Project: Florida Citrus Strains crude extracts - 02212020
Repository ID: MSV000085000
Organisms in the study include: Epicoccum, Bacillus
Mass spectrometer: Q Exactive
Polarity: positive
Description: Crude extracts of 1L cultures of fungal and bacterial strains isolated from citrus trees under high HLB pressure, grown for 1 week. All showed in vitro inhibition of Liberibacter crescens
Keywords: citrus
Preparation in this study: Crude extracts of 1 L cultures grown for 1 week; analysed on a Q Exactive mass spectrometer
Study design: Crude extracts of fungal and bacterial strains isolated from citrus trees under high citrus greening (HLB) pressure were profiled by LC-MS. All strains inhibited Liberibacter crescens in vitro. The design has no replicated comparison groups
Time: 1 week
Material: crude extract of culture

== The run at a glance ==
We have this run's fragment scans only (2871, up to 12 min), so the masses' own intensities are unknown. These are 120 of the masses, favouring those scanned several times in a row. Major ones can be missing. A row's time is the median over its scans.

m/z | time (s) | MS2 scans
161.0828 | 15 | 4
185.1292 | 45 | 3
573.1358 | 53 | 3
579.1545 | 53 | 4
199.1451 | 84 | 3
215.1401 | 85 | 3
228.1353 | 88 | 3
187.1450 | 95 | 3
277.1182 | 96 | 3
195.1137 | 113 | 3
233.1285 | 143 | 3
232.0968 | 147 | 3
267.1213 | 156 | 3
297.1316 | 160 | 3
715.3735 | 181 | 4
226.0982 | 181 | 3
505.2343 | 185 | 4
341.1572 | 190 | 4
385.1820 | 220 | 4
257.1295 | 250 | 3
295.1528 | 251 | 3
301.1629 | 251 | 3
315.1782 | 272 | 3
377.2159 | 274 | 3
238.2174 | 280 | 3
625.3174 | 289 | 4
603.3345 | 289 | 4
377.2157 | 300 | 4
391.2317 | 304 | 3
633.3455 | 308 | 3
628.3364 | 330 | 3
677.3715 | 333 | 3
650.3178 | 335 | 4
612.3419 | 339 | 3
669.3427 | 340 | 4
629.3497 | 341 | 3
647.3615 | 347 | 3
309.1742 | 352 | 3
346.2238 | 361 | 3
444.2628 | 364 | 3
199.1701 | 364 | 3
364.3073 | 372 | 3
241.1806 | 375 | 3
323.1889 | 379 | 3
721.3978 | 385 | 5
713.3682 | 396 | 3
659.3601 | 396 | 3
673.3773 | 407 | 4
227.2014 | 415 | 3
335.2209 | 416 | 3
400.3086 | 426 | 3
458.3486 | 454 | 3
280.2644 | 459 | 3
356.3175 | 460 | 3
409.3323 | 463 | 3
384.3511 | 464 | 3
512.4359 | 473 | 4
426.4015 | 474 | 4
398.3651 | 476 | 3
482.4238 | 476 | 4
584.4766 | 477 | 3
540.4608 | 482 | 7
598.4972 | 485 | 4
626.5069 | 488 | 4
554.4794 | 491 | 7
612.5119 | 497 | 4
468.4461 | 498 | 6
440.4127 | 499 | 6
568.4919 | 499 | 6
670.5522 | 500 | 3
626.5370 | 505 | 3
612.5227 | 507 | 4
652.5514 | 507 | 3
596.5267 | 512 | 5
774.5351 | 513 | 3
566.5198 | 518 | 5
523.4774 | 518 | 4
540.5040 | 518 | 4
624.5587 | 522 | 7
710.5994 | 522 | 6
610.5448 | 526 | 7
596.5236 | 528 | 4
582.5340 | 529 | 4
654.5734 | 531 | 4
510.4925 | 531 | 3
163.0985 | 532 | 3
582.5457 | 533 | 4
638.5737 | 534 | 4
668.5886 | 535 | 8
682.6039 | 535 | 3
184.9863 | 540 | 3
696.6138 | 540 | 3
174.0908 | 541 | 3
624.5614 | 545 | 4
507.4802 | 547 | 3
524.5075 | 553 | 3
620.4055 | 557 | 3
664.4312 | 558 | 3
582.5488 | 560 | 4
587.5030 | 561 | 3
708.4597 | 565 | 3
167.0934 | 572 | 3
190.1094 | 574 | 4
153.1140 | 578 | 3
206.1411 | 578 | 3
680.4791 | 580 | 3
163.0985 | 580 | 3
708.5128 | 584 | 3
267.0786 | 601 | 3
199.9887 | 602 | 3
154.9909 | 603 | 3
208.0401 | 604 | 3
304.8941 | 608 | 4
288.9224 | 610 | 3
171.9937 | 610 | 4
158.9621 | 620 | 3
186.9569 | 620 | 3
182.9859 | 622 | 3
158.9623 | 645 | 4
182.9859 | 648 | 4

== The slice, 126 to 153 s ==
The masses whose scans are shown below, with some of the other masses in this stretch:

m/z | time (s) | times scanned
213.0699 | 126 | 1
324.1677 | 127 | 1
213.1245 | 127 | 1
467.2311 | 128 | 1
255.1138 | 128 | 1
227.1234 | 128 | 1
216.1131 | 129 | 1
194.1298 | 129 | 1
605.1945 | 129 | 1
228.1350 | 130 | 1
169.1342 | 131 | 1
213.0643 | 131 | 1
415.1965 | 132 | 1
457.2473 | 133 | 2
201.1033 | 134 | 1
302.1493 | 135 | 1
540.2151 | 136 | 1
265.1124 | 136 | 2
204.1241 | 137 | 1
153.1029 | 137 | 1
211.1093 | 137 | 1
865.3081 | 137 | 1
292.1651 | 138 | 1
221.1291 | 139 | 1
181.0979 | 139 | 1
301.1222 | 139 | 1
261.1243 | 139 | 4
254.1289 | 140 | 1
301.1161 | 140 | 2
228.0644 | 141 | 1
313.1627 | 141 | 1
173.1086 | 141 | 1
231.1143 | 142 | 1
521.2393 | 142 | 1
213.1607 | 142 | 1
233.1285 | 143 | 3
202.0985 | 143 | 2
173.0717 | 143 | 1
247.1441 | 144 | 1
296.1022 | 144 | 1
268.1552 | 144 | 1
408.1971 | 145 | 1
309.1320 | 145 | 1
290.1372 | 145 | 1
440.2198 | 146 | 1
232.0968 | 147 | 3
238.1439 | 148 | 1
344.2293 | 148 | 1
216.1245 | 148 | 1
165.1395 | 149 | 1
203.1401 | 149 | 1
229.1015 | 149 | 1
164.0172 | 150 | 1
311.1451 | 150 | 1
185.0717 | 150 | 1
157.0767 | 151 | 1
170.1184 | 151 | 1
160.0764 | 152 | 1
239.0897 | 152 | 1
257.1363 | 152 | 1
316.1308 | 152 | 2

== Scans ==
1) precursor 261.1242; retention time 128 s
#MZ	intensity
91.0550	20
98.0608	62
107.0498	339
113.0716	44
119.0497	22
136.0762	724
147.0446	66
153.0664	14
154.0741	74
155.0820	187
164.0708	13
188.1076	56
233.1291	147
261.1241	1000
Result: Formula C14H16N2O3, ion [M+H]+. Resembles cyclo(tyrosyl-prolyl) (O=C1NC(Cc2ccc(O)cc2)C(=O)N2CCCC12) but not peak for peak; possibly an isomer. Class: Carboxylic acids and derivatives.
Peaks:
  261.1241 C14H17N2O3+ precursor
  233.1291 C13H17N2O2+ (loss of CO)
  188.1076 C12H14NO+ (loss of C2H3NO2)
  155.0820 C7H11N2O2+
  154.0741 C7H10N2O2+•
  147.0446 C9H7O2+
  136.0762 C8H10NO+
  119.0497 C8H7O+
  113.0716 C5H9N2O+
  107.0498 C7H7O+
  98.0608 C5H8NO+

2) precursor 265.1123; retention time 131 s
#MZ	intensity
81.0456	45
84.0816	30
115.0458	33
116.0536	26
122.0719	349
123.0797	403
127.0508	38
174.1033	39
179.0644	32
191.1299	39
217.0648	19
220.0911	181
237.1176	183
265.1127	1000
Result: The ion is C12H17N4OS+. Confidence 0.93.
Peaks:
  265.1127 C12H17N4OS+ precursor
  237.1176 C11H17N4S+ (loss of CO)
  220.0911 C11H14N3S+ (loss of CH3NO)
  191.1299 C10H15N4+ (loss of C2H2OS)
  179.0644 C9H11N2S+ (loss of C3H6N2O)
  174.1033 C10H12N3+ (loss of C2H5NOS)
  123.0797 C6H9N3+•
  122.0719 C6H8N3+
  116.0536 C5H10NS+
  84.0816 C5H10N+
  81.0456 C4H5N2+

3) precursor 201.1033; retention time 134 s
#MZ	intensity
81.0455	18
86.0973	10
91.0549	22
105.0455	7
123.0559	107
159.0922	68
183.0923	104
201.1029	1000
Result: Ion C12H13N2O+, likely [M+H]+ of C12H12N2O; structure open. Confidence 0.99. Class: Organooxygen compounds.
Peaks:
  201.1029 C12H13N2O+ precursor
  183.0923 C12H11N2+ (loss of H2O)
  159.0922 C10H11N2+ (loss of C2H2O)
  123.0559 C6H7N2O+ (loss of C6H6)
  105.0455 C6H5N2+ (loss of C6H8O)
  91.0549 C7H7+
  81.0455 C4H5N2+
Structure candidates for C12H12N2O [M+H]+, most likely first:
  1-(2-benzyl-1H-imidazol-5-yl)ethanone, CC(=O)c1cnc(Cc2ccccc2)[nH]1 0.13
  1-(5-benzyl-1H-pyrazol-3-yl)ethanone, CC(=O)c1cc(Cc2ccccc2)[nH]n1 0.05
  something else 0.82

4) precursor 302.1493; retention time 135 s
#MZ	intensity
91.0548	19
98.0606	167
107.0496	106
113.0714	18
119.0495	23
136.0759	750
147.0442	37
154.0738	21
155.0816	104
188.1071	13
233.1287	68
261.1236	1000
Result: Ion formula probably C16H20N3O3+. Confidence 0.51.
Peaks:
  261.1236 C14H17N2O3+ (loss of C2H3N)
  233.1287 C13H17N2O2+ (loss of C3H3NO)
  155.0816 C7H11N2O2+
  136.0759 C8H10NO+
  107.0496 C7H7O+
  98.0606 C5H8NO+

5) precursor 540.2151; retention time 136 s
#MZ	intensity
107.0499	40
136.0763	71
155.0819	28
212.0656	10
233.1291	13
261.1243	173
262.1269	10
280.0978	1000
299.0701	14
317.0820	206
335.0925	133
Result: Fragments with one fitting formula: 136.0763 C8H10NO+. Tentative formulas, best first: C31H30N3O6+ 0.39.

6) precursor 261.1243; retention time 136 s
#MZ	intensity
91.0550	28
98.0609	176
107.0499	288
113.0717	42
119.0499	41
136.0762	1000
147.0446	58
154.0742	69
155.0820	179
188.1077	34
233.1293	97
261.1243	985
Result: C14H16N2O3, seen as [M+H]+. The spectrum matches cyclo(tyrosyl-prolyl), c1cc(CC2NC(=O)C3CCCN3C2=O)ccc1O (MSI level 2). (Carboxylic acids and derivatives).
Peaks:
  261.1243 C14H17N2O3+ precursor
  233.1293 C13H17N2O2+ (loss of CO)
  188.1077 C12H14NO+ (loss of C2H3NO2)
  155.0820 C7H11N2O2+ (*C1NC(=O)C2CCCN2C1=O)
  147.0446 C9H7O2+
  136.0762 C8H10NO+ tyrosine immonium
  119.0499 C8H7O+
  113.0717 C5H9N2O+
  107.0499 C7H7O+ hydroxybenzyl
  98.0609 C5H8NO+

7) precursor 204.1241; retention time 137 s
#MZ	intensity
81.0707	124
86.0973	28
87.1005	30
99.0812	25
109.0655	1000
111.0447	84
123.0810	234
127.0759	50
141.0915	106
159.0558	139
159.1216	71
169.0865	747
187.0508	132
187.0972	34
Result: The ion is C9H18NO4+. Confidence 1.00. Class: Lactones.
Peaks:
  169.0865 C9H13O3+ (loss of H2O + NH3)
  141.0915 C8H13O2+ (loss of CH5NO2)
  127.0759 C7H11O2+ (loss of C2H7NO2)
  123.0810 C8H11O+
  111.0447 C6H7O2+
  109.0655 C7H9O+
  81.0707 C6H9+

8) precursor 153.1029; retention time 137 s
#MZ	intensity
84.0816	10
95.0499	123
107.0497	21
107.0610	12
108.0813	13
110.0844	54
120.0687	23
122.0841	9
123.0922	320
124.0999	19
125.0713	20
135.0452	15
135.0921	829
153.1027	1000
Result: The ion is C8H13N2O+. Confidence 1.00.
Peaks:
  153.1027 C8H13N2O+ precursor
  135.0921 C8H11N2+ (loss of H2O)
  123.0922 C7H11N2+ (loss of CH2O)
  95.0499 C6H7O+ (loss of C2H6N2)

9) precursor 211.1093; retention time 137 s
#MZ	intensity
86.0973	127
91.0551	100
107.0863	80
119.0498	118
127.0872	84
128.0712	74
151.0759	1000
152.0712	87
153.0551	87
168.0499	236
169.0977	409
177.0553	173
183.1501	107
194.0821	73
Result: Ion C10H15N2O3+, likely [M+H]+ of C10H14N2O3; structure open. Confidence 0.80.
Peaks:
  194.0821 C10H12NO3+ (loss of NH3)
  169.0977 C8H13N2O2+ (loss of C2H2O)
  153.0551 C8H9O3+ (loss of C2H6N2)
  152.0712 C8H10NO2+ (loss of C2H5NO)
  151.0759 C9H11O2+ (loss of CH4N2O)
  128.0712 C6H10NO2+ (loss of C4H5NO)
  127.0872 C6H11N2O+ (loss of C4H4O2)
  119.0498 C8H7O+ (loss of C2H8N2O2)
  107.0863 C8H11+
  91.0551 C7H7+
  86.0973 C5H12N+

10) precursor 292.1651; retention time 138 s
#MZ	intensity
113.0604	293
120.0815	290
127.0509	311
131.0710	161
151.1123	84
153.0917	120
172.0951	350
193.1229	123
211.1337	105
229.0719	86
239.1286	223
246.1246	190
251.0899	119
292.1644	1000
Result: Fragments with one fitting formula: 151.1123 C10H15O+, 131.0710 C6H11O3+, 127.0509 C5H7N2O2+, 120.0815 C8H10N+, 113.0604 C6H9O2+.

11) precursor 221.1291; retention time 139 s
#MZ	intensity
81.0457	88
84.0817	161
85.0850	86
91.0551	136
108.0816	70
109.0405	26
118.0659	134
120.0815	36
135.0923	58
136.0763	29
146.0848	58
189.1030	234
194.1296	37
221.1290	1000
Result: Ion formula probably C12H17N2O2+. Confidence 0.90.
Peaks:
  221.1290 C12H17N2O2+ precursor
  189.1030 C11H13N2O+ (loss of CH4O)
  146.0848 C9H10N2+•
  136.0763 C8H10NO+ (loss of C4H7NO)
  135.0923 C8H11N2+ (loss of C4H6O2)
  120.0815 C8H10N+
  118.0659 C8H8N+
  109.0405 C5H5N2O+
  108.0816 C7H10N+
  91.0551 C7H7+
  84.0817 C5H10N+
  81.0457 C4H5N2+

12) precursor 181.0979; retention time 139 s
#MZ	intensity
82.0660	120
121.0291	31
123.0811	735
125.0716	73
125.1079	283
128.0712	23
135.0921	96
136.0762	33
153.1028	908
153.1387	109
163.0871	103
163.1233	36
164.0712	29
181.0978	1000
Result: The ion is C9H13N2O2+. Confidence 0.97.
Peaks:
  181.0978 C9H13N2O2+ precursor
  163.0871 C9H11N2O+ (loss of H2O)
  153.1028 C8H13N2O+ (loss of CO)
  135.0921 C8H11N2+ (loss of CH2O2)
  125.1079 C7H13N2+ (loss of C2O2)
  125.0716 C6H9N2O+ (loss of C3H4O)
  123.0811 C8H11O+ (loss of CH2N2O)
  82.0660 C5H8N+ (loss of C4H5NO2)

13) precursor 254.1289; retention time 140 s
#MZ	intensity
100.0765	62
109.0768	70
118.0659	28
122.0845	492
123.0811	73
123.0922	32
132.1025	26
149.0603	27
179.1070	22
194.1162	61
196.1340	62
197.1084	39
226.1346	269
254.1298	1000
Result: Ion formula probably C15H16N3O+. Confidence 0.50.
Peaks:
  254.1298 C15H16N3O+ precursor
  226.1346 C14H16N3+ (loss of CO)
  197.1084 C13H13N2+ (loss of C2H3NO)
  123.0922 C7H11N2+
  123.0811 C8H11O+
  122.0845 C7H10N2+•
  118.0659 C8H8N+
  109.0768 C6H9N2+
  100.0765 C5H10NO+

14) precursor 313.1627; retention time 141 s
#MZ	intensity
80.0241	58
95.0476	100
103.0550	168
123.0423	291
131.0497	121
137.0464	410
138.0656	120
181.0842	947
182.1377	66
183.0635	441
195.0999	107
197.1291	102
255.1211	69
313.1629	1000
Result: Ion C14H26NaO6+, likely [M+Na]+ of C14H26O6; structure open. Confidence 0.84.
Peaks:
  313.1629 C14H26NaO6+ precursor
  255.1211 C11H20NaO5+ (loss of C3H6O)
  195.0999 C9H16NaO3+
  183.0635 C7H12NaO4+
  181.0842 C8H14NaO3+
  131.0497 C9H7O+
  123.0423 C5H8NaO2+
  103.0550 C8H7+
  95.0476 C4H8NaO+

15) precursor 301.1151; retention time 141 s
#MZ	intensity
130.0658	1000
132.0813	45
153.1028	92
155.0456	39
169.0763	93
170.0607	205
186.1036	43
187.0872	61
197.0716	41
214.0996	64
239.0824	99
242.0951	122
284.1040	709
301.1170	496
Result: Fragments with one fitting formula: 153.1028 C8H13N2O+, 130.0658 C9H8N+.

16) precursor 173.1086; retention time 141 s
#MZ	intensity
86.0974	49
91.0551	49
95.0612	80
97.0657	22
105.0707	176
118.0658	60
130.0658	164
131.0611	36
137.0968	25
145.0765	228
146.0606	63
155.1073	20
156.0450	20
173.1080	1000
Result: Ion formula probably C11H13N2+. Confidence 0.58.
Peaks:
  173.1080 C11H13N2+ precursor
  145.0765 C9H9N2+ (loss of C2H4)
  131.0611 C8H7N2+ (loss of C3H6)
  130.0658 C9H8N+ (loss of C2H5N)
  118.0658 C8H8N+ (loss of C3H5N)
  105.0707 C8H9+ (loss of C3H4N2)
  95.0612 C5H7N2+ (loss of C6H6)
  91.0551 C7H7+ (loss of C4H6N2)

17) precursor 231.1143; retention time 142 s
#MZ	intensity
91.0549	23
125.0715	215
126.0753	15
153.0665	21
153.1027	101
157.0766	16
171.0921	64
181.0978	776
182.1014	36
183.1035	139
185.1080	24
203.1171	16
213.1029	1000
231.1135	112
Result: Ion C13H15N2O2+, likely [M+H]+ of C13H14N2O2; structure open. A better scan would help confirm this. Confidence 0.75.
Peaks:
  231.1135 C13H15N2O2+ precursor
  213.1029 C13H13N2O+ (loss of H2O)
  181.0978 C9H13N2O2+ (loss of C4H2)
  171.0921 C11H11N2+ (loss of C2H4O2)
  125.0715 C6H9N2O+
Structure candidates for C13H14N2O2 [M+H]+, most likely first:
  9-amino-1,2,3,4-tetrahydroacridine-1,3-diol, Nc1c2c(nc3ccccc13)CC(O)CC2O 0.12
  something else 0.88

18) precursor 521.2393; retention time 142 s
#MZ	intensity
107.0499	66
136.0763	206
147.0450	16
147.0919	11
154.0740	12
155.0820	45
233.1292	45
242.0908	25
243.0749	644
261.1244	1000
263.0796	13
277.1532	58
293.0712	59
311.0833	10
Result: The ion is C28H33N4O6+. Confidence 1.00. Class: Carboxylic acids and derivatives.
Peaks:
  261.1244 C14H17N2O3+
  243.0749 C10H13NO6+•
  233.1292 C13H17N2O2+
  155.0820 C7H11N2O2+
  136.0763 C8H10NO+
  107.0499 C7H7O+

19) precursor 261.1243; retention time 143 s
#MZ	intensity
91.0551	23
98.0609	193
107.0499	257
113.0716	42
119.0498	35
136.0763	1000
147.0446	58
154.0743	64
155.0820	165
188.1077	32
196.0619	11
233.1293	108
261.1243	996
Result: [M+H]+ of cyclo(tyrosyl-prolyl) (C14H16N2O3); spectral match. C1(=O)C(Cc2ccc(O)cc2)NC(=O)C2CCCN12. Belongs to Organic acids and derivatives / Carboxylic acids and derivatives.
Peaks:
  261.1243 C14H17N2O3+ precursor
  233.1293 C13H17N2O2+ (loss of CO)
  188.1077 C12H14NO+ (loss of C2H3NO2)
  155.0820 C7H11N2O2+ (*C1NC(=O)C2CCCN2C1=O)
  147.0446 C9H7O2+
  136.0763 C8H10NO+ tyrosine immonium
  119.0498 C8H7O+
  113.0716 C5H9N2O+
  107.0499 C7H7O+ hydroxybenzyl
  98.0609 C5H8NO+

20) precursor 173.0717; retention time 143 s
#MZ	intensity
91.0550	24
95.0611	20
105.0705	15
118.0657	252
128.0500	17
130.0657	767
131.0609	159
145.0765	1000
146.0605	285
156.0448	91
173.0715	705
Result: The ion is C10H9N2O+. Confidence 1.00.
Peaks:
  173.0715 C10H9N2O+ precursor
  156.0448 C10H6NO+ (loss of NH3)
  146.0605 C9H8NO+ (loss of HCN)
  145.0765 C9H9N2+ (loss of CO)
  131.0609 C8H7N2+ (loss of C2H2O)
  130.0657 C9H8N+ (loss of HNCO)
  118.0657 C8H8N+ (loss of C2HNO)

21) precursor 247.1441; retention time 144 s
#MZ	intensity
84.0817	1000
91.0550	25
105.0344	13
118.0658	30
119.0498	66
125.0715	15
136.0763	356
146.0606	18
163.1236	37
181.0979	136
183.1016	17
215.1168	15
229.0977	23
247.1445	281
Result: Tentative formulas, best first: C14H19N2O2+ 0.54. If right, neutral C14H18N2O2, [M+H]+. Assuming C14H19N2O2+: fragments: 181.0979 C9H13N2O2+, 136.0763 C8H10NO+, 119.0498 C8H7O+, 84.0817 C5H10N+.

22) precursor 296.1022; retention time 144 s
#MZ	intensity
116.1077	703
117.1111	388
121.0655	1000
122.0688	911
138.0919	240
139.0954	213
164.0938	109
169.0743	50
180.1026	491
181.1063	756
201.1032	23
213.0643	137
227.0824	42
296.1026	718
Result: Ion C14H15N3NaO3+, likely [M+Na]+ of C14H15N3O3; structure open. This ion alone may not settle the call. Confidence 0.72.
Peaks:
  296.1026 C14H15N3NaO3+ precursor
  227.0824 C13H11N2O2+ (loss of CH4NNaO)
  213.0643 C10H10N2NaO2+ (loss of C4H5NO)
  180.1026 C10H14NO2+
  169.0743 C9H10N2Na+
  138.0919 C8H12NO+
  122.0688 C4H9N3Na+
  121.0655 C8H9O+

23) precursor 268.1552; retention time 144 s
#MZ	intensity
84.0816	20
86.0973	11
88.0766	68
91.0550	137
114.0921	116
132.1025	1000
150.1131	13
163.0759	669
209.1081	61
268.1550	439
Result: The ion is C14H22NO4+. Confidence 1.00. Class: Benzene and substituted derivatives.
Peaks:
  268.1550 C14H22NO4+ precursor
  163.0759 C10H11O2+
  132.1025 C6H14NO2+
  114.0921 C6H12NO+
  91.0550 C7H7+
  88.0766 C4H10NO+

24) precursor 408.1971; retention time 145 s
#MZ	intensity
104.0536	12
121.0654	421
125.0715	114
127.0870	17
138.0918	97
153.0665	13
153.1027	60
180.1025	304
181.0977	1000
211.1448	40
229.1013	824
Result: Tentative formulas, best first: C20H30N3O4S+ 0.50. If right, neutral C20H29N3O4S, [M+H]+. Assuming C20H30N3O4S+: peaks explained: 211.1448 C11H19N2O2+, 181.0977 C9H13N2O2+, 180.1025 C10H14NO2+, 153.1027 C8H13N2O+, 138.0918 C8H12NO+, 125.0715 C6H9N2O+, 121.0654 C8H9O+.

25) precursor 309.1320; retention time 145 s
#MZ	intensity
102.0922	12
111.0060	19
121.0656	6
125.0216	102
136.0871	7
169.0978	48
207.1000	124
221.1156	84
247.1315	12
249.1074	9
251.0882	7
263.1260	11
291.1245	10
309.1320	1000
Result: Ion formula probably C14H22NaO6+. Confidence 0.53.
Peaks:
  309.1320 C14H22NaO6+ precursor
  263.1260 C13H20NaO4+ (loss of CH2O2)
  247.1315 C13H20NaO3+ (loss of CH2O3)
  221.1156 C11H18NaO3+ (loss of C3H4O3)
  207.1000 C10H16NaO3+
  125.0216 C4H6NaO3+
  121.0656 C8H9O+
  111.0060 C3H4NaO3+

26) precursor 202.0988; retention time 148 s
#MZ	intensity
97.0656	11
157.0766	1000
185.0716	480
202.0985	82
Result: Ion formula probably C11H12N3O+. Confidence 0.64.
Peaks:
  202.0985 C11H12N3O+ precursor
  185.0716 C11H9N2O+ (loss of NH3)
  157.0766 C10H9N2+ (loss of CH3NO)

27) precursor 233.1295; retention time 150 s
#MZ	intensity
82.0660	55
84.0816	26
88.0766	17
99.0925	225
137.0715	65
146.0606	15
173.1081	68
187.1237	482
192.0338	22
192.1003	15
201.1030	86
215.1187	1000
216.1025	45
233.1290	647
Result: The ion is C13H17N2O2+. Confidence 1.00.
Peaks:
  233.1290 C13H17N2O2+ precursor
  216.1025 C13H14NO2+ (loss of NH3)
  215.1187 C13H15N2O+ (loss of H2O)
  201.1030 C12H13N2O+ (loss of CH4O)
  187.1237 C12H15N2+ (loss of CH2O2)
  173.1081 C11H13N2+ (loss of C2H4O2)
  137.0715 C7H9N2O+ (loss of C6H8O)
  99.0925 C5H11N2+
  82.0660 C5H8N+

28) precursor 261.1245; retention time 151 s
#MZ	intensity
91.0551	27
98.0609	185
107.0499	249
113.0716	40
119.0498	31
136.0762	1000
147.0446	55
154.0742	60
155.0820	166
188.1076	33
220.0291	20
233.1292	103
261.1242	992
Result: cyclo(tyrosyl-prolyl), C14H16N2O3, [M+H]+, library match (level 2). SMILES O=C1NC(Cc2ccc(O)cc2)C(=O)N2CCCC12. Compound class: Organic acids and derivatives / Carboxylic acids and derivatives.
Peaks:
  261.1242 C14H17N2O3+ precursor
  233.1292 C13H17N2O2+ (loss of CO)
  188.1076 C12H14NO+ (loss of C2H3NO2)
  155.0820 C7H11N2O2+ (*C1NC(=O)C2CCCN2C1=O)
  147.0446 C9H7O2+
  136.0762 C8H10NO+ tyrosine immonium
  119.0498 C8H7O+
  113.0716 C5H9N2O+
  107.0499 C7H7O+ hydroxybenzyl
  98.0609 C5H8NO+

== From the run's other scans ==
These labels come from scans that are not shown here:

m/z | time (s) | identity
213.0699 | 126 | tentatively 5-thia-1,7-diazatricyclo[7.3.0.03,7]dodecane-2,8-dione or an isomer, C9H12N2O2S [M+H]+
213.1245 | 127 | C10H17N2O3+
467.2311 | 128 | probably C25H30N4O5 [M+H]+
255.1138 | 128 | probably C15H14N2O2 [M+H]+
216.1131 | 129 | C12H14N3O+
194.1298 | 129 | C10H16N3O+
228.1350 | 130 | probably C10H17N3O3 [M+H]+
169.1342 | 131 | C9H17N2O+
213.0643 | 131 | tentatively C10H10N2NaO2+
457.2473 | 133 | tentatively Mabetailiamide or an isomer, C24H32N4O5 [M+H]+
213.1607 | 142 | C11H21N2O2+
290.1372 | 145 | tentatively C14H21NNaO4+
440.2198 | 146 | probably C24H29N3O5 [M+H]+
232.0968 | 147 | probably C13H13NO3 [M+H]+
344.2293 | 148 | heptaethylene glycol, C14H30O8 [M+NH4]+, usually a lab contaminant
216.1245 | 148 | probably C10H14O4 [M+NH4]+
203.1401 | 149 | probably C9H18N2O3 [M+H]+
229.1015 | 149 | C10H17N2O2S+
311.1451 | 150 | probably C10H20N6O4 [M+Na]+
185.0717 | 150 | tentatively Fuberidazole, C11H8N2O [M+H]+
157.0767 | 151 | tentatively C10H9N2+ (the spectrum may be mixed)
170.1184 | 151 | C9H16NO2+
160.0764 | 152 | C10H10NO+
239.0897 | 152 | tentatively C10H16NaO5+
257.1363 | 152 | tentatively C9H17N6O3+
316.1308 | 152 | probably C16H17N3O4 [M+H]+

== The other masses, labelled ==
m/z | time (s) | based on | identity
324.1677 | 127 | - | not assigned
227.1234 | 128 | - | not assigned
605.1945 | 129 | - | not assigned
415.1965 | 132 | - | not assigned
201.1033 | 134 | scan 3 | probably C12H12N2O [M+H]+
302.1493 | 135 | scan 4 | tentatively C16H20N3O3+
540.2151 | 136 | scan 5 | not assigned
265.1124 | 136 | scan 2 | C12H17N4OS+
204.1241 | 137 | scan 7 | C9H18NO4+
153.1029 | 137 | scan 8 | C8H13N2O+
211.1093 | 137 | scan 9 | probably C10H14N2O3 [M+H]+
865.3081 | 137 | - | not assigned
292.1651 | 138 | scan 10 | not assigned
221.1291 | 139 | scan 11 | tentatively C12H17N2O2+
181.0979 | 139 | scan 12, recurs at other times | C9H13N2O2+ (perhaps background, or a peak's tail)
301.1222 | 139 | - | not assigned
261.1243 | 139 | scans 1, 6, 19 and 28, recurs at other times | putatively cyclo(tyrosyl-prolyl), C14H16N2O3 [M+H]+ (perhaps background, or a peak's tail)
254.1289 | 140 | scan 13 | tentatively C15H16N3O+
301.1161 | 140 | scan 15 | not assigned
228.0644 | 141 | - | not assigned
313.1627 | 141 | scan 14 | probably C14H26O6 [M+Na]+
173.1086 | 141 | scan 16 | tentatively C11H13N2+
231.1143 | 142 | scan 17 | probably C13H14N2O2 [M+H]+
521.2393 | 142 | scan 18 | C28H33N4O6+
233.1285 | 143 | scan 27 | C13H17N2O2+
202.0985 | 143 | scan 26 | tentatively C11H12N3O+
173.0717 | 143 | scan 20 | C10H9N2O+
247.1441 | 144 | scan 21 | not assigned
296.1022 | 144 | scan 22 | probably C14H15N3O3 [M+Na]+
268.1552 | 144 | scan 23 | C14H22NO4+
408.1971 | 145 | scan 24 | not assigned
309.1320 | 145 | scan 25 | tentatively C14H22NaO6+
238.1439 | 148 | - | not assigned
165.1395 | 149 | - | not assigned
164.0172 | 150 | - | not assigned